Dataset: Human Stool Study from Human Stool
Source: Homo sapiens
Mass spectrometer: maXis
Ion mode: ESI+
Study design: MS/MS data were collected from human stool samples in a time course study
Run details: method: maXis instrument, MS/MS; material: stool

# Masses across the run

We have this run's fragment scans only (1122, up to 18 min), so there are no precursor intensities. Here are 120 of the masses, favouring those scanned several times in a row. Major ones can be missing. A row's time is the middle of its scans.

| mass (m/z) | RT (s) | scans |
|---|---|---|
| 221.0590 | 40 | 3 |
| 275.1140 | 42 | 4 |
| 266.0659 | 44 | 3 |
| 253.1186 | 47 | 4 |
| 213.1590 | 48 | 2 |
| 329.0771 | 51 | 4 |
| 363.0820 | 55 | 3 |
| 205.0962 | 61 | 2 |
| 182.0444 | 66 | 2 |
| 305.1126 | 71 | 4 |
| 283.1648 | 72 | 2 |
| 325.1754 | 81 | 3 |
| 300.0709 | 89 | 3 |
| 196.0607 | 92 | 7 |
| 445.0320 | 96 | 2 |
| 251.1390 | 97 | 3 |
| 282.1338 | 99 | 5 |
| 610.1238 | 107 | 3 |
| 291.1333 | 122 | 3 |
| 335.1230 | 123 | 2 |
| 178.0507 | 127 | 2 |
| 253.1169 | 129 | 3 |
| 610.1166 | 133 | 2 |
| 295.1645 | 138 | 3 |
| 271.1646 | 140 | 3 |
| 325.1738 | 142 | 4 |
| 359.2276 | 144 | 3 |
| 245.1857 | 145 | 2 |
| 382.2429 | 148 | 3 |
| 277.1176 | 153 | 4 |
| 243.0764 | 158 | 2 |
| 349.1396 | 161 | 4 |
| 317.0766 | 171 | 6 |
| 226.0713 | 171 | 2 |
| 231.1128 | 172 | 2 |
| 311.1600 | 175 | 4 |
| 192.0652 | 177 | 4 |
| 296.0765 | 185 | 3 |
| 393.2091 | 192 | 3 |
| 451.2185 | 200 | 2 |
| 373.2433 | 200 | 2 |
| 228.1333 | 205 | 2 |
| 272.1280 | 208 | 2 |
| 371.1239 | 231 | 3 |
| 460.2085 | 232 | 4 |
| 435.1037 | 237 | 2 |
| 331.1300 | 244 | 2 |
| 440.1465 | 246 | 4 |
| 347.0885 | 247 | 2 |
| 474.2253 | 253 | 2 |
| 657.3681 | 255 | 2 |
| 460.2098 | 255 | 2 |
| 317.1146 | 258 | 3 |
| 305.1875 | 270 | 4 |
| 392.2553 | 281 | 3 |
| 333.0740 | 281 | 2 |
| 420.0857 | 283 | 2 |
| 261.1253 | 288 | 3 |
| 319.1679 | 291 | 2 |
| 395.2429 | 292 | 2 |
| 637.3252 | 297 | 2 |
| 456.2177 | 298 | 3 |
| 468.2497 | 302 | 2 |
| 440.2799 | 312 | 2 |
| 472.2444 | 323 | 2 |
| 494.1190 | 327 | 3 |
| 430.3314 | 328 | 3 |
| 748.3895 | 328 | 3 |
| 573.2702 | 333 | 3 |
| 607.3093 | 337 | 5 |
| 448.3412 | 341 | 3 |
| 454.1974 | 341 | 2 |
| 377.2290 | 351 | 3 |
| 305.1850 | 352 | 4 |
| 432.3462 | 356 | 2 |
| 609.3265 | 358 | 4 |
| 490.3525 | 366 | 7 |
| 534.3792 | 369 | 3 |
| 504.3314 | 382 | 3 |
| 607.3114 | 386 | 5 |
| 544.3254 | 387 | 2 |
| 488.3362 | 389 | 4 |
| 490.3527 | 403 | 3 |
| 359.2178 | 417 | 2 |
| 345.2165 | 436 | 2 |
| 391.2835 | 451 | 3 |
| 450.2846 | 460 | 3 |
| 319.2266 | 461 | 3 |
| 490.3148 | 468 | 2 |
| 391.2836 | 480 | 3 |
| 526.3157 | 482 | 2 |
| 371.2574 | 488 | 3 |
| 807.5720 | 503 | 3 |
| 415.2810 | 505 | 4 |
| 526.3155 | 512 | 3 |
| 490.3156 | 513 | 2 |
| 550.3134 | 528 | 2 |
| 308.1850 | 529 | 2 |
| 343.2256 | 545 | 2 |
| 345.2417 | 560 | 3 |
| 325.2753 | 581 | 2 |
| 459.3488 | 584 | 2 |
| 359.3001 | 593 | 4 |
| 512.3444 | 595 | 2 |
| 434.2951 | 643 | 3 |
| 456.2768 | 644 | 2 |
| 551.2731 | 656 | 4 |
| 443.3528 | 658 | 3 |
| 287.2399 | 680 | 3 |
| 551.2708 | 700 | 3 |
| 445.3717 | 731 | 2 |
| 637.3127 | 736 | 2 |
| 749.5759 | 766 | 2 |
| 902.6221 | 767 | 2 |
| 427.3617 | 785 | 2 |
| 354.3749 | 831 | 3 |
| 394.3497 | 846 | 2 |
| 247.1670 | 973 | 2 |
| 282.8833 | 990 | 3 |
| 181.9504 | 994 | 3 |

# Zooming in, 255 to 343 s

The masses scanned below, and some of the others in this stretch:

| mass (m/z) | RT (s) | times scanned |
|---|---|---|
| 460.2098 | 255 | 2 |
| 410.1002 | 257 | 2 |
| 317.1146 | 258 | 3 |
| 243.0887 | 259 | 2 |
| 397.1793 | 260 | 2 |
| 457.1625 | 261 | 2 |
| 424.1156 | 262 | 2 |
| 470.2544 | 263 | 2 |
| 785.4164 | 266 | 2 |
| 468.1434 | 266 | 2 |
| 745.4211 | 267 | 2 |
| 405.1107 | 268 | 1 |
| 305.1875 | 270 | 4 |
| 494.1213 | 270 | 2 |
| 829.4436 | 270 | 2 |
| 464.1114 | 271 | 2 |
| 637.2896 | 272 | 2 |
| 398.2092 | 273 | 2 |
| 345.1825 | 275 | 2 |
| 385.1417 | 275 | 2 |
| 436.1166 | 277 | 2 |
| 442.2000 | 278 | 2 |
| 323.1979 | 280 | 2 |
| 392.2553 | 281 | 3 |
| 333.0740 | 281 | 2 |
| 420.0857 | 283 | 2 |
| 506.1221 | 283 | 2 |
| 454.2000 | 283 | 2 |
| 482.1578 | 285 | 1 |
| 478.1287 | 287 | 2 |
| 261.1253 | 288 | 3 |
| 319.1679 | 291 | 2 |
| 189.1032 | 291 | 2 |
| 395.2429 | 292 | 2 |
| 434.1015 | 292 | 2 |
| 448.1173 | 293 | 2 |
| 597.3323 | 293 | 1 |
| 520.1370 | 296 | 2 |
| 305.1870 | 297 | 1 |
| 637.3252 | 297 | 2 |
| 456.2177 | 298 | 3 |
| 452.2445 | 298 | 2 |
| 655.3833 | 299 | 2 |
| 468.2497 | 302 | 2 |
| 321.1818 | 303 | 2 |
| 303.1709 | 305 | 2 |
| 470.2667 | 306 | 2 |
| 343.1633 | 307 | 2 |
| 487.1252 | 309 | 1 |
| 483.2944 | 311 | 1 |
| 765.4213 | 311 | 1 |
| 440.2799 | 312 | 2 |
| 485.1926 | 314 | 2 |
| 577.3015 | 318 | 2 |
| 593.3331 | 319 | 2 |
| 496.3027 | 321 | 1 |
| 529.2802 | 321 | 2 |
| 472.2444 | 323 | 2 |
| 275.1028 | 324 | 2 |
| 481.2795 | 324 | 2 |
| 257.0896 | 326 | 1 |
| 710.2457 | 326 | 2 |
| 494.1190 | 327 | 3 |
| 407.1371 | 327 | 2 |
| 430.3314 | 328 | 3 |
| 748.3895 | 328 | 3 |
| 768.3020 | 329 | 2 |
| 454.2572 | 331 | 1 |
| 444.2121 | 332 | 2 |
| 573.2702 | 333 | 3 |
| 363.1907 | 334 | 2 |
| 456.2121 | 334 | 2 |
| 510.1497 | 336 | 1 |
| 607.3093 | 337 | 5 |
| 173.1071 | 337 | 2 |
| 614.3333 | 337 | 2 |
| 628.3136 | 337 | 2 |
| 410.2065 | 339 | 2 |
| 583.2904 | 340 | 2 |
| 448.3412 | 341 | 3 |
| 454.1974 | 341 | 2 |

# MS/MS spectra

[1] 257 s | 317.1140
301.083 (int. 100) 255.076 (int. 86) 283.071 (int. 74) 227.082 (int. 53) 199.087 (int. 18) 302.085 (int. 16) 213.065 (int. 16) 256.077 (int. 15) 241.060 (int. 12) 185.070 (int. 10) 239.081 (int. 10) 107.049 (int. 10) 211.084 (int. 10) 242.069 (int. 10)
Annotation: Reads as metal adduct ion. (p = 0.54)

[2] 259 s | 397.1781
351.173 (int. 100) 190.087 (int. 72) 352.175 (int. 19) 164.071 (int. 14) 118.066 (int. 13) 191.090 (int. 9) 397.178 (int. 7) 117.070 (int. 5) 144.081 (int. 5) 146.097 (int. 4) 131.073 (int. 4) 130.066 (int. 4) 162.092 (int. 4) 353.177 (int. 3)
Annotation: Tentative composition C22H25N2O5+. A better scan would help confirm this.

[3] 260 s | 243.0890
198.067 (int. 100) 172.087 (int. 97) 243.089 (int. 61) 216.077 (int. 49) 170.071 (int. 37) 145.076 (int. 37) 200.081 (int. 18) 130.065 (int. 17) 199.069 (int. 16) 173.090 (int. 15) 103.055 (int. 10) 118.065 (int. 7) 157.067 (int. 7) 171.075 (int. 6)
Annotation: [M+H]+, C12H10N4O2, Cc1cc2nc3[nH]c(=O)[nH]c(=O)c3nc2cc1C, lumichrome [level 2].
Fragment ions:
103.055 C8H7+
118.065 C8H8N+
130.065 C9H8N+
145.076 C9H9N2+ (loss of C3H2N2O2)
170.071 C10H8N3+ (loss of C2H3NO2)
172.087 C10H10N3+ (loss of C2HNO2)
198.067 C11H8N3O+ (loss of CH3NO)
200.081 C11H10N3O+ (loss of HNCO)
216.077 C11H10N3O2+ (loss of HCN)
243.089 C12H11N4O2+ (precursor)

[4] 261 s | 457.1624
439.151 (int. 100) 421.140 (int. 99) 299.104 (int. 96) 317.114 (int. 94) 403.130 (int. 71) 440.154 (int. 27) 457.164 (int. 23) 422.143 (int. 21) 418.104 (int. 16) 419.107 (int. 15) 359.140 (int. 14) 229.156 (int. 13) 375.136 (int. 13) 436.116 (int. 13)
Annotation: Precursor loses H2O to 439.151, 2 H2O to 421.140, 3 H2O to 403.130. Candidate ion formulas, none certain: C23H25N2O8+ 0.09. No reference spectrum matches.

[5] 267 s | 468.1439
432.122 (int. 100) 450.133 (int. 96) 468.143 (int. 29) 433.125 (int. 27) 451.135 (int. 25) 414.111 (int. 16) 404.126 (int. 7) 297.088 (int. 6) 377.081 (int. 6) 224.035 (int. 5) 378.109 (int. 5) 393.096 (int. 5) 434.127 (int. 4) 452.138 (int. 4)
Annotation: The ion is best explained as C21H19FN7O5+.
Fragment ions:
404.126 C20H15FN7O2+ (loss of CH2O2 + H2O)
414.111 C21H13FN7O2+ (loss of 3 H2O)
432.122 C21H15FN7O3+ (loss of 2 H2O)
450.133 C21H17FN7O4+ (loss of H2O)
468.143 C21H19FN7O5+ (precursor)

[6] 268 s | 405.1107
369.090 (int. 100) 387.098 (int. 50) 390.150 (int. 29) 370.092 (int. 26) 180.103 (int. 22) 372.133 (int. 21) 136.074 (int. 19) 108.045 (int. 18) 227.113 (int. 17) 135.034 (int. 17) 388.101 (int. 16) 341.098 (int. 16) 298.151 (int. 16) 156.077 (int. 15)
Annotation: Precursor loses H2O to 387.098, 2 H2O to 369.090. No confident formula. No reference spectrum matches.

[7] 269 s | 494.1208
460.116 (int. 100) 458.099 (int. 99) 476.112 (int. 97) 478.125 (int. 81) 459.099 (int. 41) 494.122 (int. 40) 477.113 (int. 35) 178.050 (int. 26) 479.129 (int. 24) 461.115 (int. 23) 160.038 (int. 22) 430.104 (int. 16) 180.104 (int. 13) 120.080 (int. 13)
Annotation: Precursor loses H2O to 476.112, 2 H2O to 458.099, CH2O2 + H2O to 430.104. Candidate ion formulas, none certain: C21H21FN3O10+ 0.09. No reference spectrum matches.

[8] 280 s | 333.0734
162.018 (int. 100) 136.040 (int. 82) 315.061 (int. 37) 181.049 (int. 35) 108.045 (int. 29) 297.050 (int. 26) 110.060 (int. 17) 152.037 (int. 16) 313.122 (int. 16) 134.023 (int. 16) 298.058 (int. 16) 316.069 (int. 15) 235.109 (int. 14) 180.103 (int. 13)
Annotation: Tentative composition C20H13O5+. A better scan would help confirm this. Much of the strong signal is not assigned to this ion.

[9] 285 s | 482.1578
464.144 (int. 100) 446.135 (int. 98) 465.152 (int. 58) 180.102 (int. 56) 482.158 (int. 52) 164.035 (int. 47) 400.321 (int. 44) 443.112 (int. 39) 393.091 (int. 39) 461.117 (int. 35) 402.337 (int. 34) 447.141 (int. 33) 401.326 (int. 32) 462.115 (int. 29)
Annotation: Precursor loses 2 H2O to 446.135. No confident formula. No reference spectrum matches.

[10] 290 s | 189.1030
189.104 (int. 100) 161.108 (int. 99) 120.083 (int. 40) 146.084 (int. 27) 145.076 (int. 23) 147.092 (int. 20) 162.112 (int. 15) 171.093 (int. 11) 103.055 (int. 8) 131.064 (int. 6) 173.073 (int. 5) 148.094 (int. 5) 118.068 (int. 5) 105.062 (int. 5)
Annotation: Precursor loses H2O to 171.093, CO to 161.108, C2H2O to 147.092. No confident formula. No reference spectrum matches.

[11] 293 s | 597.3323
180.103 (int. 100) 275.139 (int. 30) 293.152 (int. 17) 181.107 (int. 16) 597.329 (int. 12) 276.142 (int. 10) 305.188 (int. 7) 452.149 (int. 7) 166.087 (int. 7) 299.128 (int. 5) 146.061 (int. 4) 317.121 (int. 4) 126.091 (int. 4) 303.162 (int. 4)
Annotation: Candidate ion formulas, none certain: C27H54N2O8PS+ 0.13; C30H49N2O10+ 0.10. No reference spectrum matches.

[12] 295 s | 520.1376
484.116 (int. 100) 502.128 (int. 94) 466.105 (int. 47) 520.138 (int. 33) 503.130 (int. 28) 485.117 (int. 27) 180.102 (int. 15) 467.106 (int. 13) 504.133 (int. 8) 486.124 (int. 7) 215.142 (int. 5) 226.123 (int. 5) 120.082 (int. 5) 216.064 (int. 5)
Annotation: Precursor loses H2O to 502.128, 2 H2O to 484.116, 3 H2O to 466.105. Candidate ion formulas, none certain: C20H24F2N3O11+ 0.14. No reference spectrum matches.

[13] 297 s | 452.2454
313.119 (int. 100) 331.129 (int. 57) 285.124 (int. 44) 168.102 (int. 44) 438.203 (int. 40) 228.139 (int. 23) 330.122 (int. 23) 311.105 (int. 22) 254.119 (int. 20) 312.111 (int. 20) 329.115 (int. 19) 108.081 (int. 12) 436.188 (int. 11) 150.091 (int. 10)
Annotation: Fragments with one fitting formula: 108.081 C7H10N+. No confident formula. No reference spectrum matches.

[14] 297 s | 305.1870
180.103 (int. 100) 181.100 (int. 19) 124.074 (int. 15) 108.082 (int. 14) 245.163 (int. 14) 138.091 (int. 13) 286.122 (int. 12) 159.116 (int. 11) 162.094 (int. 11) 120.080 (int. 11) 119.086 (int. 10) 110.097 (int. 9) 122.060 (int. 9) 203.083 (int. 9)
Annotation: Tentative composition C17H25N2O3+. A better scan would help confirm this. (p = 0.71).
Fragment ions:
110.097 C7H12N+
119.086 C9H11+
120.080 C8H10N+
122.060 C7H8NO+
124.074 C7H10NO+
138.091 C8H12NO+
159.116 C12H15+
180.103 C10H14NO2+
181.100 C14H13+
245.163 C15H21N2O+ (loss of C2H4O2)

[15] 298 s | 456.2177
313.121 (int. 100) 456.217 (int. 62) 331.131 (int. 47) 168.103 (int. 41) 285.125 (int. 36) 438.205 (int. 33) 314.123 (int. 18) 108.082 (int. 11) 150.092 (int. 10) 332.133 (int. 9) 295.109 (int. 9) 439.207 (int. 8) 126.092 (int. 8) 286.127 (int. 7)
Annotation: Precursor loses H2O to 438.205. Fragments with one fitting formula: 150.092 C9H12NO+, 108.082 C7H10N+. No confident formula. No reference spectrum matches.

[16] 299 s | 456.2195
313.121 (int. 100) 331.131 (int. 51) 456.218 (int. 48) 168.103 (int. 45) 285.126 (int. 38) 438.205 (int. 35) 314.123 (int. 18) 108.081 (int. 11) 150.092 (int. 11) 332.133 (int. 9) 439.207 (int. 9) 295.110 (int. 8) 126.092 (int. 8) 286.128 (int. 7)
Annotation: Fragments with one fitting formula: 150.092 C9H12NO+, 126.092 C7H12NO+, 108.081 C7H10N+. No confident formula. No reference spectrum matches.

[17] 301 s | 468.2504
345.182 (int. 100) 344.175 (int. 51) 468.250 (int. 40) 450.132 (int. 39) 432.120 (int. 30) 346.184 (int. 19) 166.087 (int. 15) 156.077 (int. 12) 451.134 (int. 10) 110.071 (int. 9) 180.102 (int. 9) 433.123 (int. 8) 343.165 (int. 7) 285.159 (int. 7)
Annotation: Tentative composition C26H34N3O5+. A better scan would help confirm this. (p = 0.75).
Fragment ions:
110.071 C5H8N3+
166.087 C9H12NO2+
180.102 C10H14NO2+
285.159 C17H21N2O2+
468.250 C26H34N3O5+ (precursor)

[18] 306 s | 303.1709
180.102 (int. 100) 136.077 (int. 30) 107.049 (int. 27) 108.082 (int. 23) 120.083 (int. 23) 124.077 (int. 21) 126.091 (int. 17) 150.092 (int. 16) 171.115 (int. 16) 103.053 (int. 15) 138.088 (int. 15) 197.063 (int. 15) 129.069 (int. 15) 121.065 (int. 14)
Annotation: Ion C17H23N2O3+, likely [M+H]+ of C17H22N2O3; structure open. A better scan would help confirm this. (p = 0.78).
Fragment ions:
103.053 C8H7+
107.049 C7H7O+
121.065 C8H9O+
124.077 C7H10NO+
126.091 C7H12NO+
129.069 C10H9+
150.092 C9H12NO+
171.115 C13H15+
180.102 C10H14NO2+

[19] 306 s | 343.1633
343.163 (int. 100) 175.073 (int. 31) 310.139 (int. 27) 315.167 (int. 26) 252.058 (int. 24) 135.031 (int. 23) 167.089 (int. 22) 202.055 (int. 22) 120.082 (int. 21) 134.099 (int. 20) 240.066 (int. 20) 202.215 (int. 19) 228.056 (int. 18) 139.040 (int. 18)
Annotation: Tentative composition C17H24N2NaO4+. Another ion of the same compound would help confirm this.

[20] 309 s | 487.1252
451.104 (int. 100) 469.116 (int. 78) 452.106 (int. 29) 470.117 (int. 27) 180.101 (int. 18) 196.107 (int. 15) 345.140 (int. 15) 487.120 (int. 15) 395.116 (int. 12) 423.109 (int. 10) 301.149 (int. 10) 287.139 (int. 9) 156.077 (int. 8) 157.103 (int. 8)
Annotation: Precursor loses H2O to 469.116, 2 H2O to 451.104, CH2O2 + H2O to 423.109. Candidate ion formulas, none certain: C21H25N2NaO8P+ 0.10. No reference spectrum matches.

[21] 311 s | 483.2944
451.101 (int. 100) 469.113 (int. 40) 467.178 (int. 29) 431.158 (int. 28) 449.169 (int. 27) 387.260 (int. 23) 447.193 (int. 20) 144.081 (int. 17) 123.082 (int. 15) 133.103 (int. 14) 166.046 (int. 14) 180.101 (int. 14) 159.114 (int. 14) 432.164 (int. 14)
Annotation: Fragments with one fitting formula: 144.081 C10H10N+. No confident formula. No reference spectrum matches.

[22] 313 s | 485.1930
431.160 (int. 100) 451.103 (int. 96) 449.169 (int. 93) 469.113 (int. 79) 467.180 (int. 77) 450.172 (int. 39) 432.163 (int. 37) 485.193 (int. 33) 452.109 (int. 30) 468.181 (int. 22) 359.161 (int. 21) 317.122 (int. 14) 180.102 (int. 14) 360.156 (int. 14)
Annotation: Precursor loses H2O to 467.180, 2 H2O to 449.169, 3 H2O to 431.160. No confident formula. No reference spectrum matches.

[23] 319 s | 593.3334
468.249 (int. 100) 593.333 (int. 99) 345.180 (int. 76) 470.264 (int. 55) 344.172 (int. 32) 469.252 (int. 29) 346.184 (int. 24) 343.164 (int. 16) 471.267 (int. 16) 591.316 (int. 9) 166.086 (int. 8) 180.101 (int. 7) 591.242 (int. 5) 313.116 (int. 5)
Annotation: [M+H]+ of C33H44N4O6; best candidate, uncertain: Urobilinogen, CCC1=C(C)C(Cc2[nH]c(Cc3[nH]c(CC4NC(=O)C(C)=C4CC)c(C)c3CCC(=O)O)c(CCC(=O)O)c2C)NC1=O. (p = 0.58). Class: Tetrapyrroles and derivatives.
Fragment ions:
166.086 C9H12NO2+
180.101 C10H14NO2+
343.164 C19H23N2O4+
345.180 C19H25N2O4+
593.333 C33H45N4O6+ (precursor)
Ranked candidates for C33H44N4O6 [M+H]+:
Urobilinogen, CCC1=C(C)C(Cc2[nH]c(Cc3[nH]c(CC4NC(=O)C(C)=C4CC)c(C)c3CCC(=O)O)c(CCC(=O)O)c2C)NC1=O, p=0.58
CCC=C(C)C(Cc1[nH]c(C=C2N=C(CC3NC(=O)C(C)=C3CC)C(C)=C2CCC(=O)O)c(CCC(=O)O)c1C)NC=O, p=0.04
CCC1=C(C)C(Cc2[nH]c(Cc3[nH]c(CC4NC(=O)C(CC)=C4C)c(C)c3CCC(=O)O)c(CCC(=O)O)c2C)NC1=O, p=0.04
other, p=0.34

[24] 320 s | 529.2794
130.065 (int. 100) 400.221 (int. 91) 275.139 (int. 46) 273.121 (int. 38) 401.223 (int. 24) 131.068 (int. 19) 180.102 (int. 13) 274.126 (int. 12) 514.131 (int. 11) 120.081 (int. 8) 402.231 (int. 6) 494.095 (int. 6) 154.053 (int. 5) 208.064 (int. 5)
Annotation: Fragments with one fitting formula: 130.065 C9H8N+, 120.081 C8H10N+. Possible markers: 130.065 (indole methylene). No confident formula. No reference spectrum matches.

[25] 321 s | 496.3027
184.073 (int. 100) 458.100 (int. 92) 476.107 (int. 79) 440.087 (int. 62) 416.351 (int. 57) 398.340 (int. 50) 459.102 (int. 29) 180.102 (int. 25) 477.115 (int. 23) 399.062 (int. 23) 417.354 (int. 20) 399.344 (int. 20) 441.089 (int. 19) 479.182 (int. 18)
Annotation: A weak lead: PC 15:0, C23H46NO8P, [M+H]+. Much of the strong signal is not assigned to this ion.

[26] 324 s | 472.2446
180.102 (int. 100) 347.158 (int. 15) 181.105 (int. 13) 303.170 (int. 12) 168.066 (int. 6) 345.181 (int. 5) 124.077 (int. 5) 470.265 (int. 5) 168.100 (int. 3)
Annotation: Fragments with one fitting formula: 124.077 C7H10NO+. Candidate ion formulas, none certain: C23H39NO7P+ 0.38. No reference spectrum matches.

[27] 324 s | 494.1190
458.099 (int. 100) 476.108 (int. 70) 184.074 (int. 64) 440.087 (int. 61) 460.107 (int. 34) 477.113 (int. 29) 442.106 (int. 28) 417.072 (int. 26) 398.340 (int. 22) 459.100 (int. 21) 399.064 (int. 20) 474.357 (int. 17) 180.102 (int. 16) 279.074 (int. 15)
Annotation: Precursor loses H2O to 476.108, 2 H2O to 458.099, 3 H2O to 440.087. No confident formula. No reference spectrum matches.

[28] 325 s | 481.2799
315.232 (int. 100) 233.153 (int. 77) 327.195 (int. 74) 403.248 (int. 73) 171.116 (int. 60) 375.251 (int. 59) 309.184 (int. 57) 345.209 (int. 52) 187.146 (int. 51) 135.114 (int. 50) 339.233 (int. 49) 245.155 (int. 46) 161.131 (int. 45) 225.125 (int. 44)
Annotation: Tentative composition C26H41O8+. A better scan would help confirm this. (p = 0.75).
Fragment ions:
161.131 C12H17+
171.116 C13H15+
187.146 C14H19+
233.153 C15H21O2+
245.155 C16H21O2+
315.232 C21H31O2+
339.233 C23H31O2+
375.251 C23H35O4+
403.248 C24H35O5+ (loss of C2H6O3)

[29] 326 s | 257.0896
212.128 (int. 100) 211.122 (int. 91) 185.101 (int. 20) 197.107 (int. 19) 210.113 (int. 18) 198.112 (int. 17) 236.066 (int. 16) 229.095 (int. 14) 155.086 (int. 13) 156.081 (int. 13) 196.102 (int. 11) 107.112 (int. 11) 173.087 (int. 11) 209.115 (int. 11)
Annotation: Precursor loses CO to 229.095. Fragments with one fitting formula: 156.081 C11H10N+. No confident formula. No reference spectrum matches.

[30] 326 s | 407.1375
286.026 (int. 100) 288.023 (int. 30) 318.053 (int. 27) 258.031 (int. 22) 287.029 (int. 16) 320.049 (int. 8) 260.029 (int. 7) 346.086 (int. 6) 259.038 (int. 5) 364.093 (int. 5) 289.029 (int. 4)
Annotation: Amlodipine metabolite M9, CCOC(=O)c1c(COCCN)nc(C)c(C(=O)OC)c1-c1ccccc1Cl; C20H23ClN2O5, [M+H]+. No standard was run. Much of the strong signal is not assigned to this ion.

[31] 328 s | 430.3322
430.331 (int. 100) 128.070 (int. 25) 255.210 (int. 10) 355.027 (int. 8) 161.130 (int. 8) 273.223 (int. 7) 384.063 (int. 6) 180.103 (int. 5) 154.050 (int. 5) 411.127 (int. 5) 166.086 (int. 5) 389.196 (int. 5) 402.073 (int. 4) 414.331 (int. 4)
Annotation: Tentative composition C27H44NO3+.

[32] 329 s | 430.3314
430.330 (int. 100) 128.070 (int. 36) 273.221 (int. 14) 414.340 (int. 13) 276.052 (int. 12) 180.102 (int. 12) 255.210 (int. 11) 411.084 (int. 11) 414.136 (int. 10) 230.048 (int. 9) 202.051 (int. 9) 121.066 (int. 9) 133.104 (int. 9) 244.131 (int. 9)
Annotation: Tentative composition C27H44NO3+.

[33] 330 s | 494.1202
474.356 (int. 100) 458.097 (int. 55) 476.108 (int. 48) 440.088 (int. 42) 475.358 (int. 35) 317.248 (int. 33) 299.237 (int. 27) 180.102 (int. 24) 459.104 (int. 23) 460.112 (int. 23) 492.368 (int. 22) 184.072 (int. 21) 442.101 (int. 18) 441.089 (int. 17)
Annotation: Precursor loses H2O to 476.108, 2 H2O to 458.097, 3 H2O to 440.088. No confident formula. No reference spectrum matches.

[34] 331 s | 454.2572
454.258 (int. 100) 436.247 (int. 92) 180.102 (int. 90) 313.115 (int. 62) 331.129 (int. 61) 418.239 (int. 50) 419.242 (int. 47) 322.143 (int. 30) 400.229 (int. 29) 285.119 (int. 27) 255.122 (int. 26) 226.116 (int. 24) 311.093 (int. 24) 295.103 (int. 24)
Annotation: Precursor loses H2O to 436.247, 2 H2O to 418.239. No confident formula. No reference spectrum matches.

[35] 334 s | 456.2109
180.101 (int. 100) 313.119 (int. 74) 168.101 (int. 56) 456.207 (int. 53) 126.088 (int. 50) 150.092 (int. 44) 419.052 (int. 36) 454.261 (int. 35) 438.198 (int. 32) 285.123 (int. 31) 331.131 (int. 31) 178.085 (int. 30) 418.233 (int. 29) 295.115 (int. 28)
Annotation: Tentative composition C24H30N3O6+. (p = 0.78).
Fragment ions:
150.092 C9H12NO+
168.101 C9H14NO2+
178.085 C10H12NO2+
180.101 C10H14NO2+
285.123 C16H17N2O3+
331.131 C22H19O3+
438.198 C24H28N3O5+ (loss of H2O)
456.207 C24H30N3O6+ (precursor)

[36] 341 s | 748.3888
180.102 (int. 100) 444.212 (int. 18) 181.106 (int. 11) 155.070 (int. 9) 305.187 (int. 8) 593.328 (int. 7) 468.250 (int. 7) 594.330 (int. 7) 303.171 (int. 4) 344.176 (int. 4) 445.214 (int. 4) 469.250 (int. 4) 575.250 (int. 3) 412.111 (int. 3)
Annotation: Candidate ion formulas, none certain: C39H58NO13+ 0.18. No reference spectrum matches.

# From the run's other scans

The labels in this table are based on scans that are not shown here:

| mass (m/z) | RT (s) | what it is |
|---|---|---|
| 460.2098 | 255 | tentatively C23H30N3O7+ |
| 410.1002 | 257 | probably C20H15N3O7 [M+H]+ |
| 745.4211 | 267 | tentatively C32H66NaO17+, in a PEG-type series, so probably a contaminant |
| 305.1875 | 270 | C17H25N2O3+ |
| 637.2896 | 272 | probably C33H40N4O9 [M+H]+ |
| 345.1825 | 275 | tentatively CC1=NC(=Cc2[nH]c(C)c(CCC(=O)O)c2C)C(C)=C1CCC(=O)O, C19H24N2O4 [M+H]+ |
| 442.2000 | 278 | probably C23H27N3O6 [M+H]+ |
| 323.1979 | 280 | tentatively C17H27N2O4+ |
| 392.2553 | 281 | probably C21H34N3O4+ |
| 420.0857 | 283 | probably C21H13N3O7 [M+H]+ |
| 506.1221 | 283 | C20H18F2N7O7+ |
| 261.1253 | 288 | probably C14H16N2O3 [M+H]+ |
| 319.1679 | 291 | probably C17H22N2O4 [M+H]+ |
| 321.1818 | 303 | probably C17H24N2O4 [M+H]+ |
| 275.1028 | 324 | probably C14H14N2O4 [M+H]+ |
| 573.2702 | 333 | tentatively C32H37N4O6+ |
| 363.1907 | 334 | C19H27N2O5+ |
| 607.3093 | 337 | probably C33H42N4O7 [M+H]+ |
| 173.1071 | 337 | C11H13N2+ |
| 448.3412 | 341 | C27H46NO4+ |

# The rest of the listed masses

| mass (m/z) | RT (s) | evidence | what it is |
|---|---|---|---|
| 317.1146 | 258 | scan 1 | probably a metal adduct ion |
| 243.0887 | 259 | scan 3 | putatively lumichrome, C12H10N4O2 [M+H]+ |
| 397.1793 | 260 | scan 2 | tentatively C22H25N2O5+ |
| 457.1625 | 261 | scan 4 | unknown |
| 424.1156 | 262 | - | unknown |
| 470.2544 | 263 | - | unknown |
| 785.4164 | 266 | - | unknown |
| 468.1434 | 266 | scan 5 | C21H19FN7O5+ |
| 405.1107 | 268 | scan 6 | unknown |
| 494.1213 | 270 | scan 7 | unknown |
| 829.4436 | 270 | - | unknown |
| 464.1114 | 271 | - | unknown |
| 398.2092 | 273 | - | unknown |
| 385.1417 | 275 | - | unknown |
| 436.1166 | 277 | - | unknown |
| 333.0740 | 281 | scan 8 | tentatively C20H13O5+ (the spectrum may be mixed) |
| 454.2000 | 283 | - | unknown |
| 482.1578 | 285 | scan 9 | unknown |
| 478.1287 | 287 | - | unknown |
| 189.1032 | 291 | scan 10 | unknown |
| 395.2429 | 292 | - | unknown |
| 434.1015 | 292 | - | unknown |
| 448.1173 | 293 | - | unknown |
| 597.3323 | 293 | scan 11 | unknown |
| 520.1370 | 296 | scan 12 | unknown |
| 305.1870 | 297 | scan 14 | tentatively C17H25N2O3+ |
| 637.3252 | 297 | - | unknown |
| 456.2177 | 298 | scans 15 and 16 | unknown |
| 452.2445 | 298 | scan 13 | unknown |
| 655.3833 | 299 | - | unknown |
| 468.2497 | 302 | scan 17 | tentatively C26H34N3O5+ |
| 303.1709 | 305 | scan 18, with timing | probably [M+H-H2O]+ of the molecule that gives 321.1818 (C17H24N2O4) |
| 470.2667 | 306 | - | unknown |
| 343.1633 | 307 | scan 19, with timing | probably [M+Na]+ of the molecule that gives 321.1818 (C17H24N2O4) |
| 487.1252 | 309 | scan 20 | unknown |
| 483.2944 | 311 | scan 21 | unknown |
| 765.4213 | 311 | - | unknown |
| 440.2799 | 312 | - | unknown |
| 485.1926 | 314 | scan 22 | unknown |
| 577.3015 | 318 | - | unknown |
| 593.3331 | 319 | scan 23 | tentatively Urobilinogen, C33H44N4O6 [M+H]+ |
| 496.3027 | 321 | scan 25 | tentatively PC 15:0, C23H46NO8P [M+H]+ (the spectrum may be mixed) |
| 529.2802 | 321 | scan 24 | unknown |
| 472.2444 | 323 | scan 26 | unknown |
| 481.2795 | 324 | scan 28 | tentatively C26H41O8+ |
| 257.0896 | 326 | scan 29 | unknown |
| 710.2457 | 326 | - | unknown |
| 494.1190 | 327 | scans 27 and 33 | unknown |
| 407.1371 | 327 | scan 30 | likely Amlodipine metabolite M9, C20H23ClN2O5 [M+H]+ (the spectrum may be mixed) |
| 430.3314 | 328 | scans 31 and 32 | tentatively C27H44NO3+ |
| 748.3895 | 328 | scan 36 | unknown |
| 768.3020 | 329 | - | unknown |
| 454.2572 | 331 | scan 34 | unknown |
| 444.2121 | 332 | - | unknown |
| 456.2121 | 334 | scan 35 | tentatively C24H30N3O6+ |
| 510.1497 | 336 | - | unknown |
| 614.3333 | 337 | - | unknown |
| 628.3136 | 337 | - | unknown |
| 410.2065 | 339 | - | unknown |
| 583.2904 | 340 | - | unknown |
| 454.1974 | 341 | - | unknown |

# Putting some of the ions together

- At 303 s, 3 masses probably come from one molecule, C17H24N2O4: 321.1818 [M+H]+, 343.1633 [M+Na]+ and 303.1709 [M+H-H2O]+.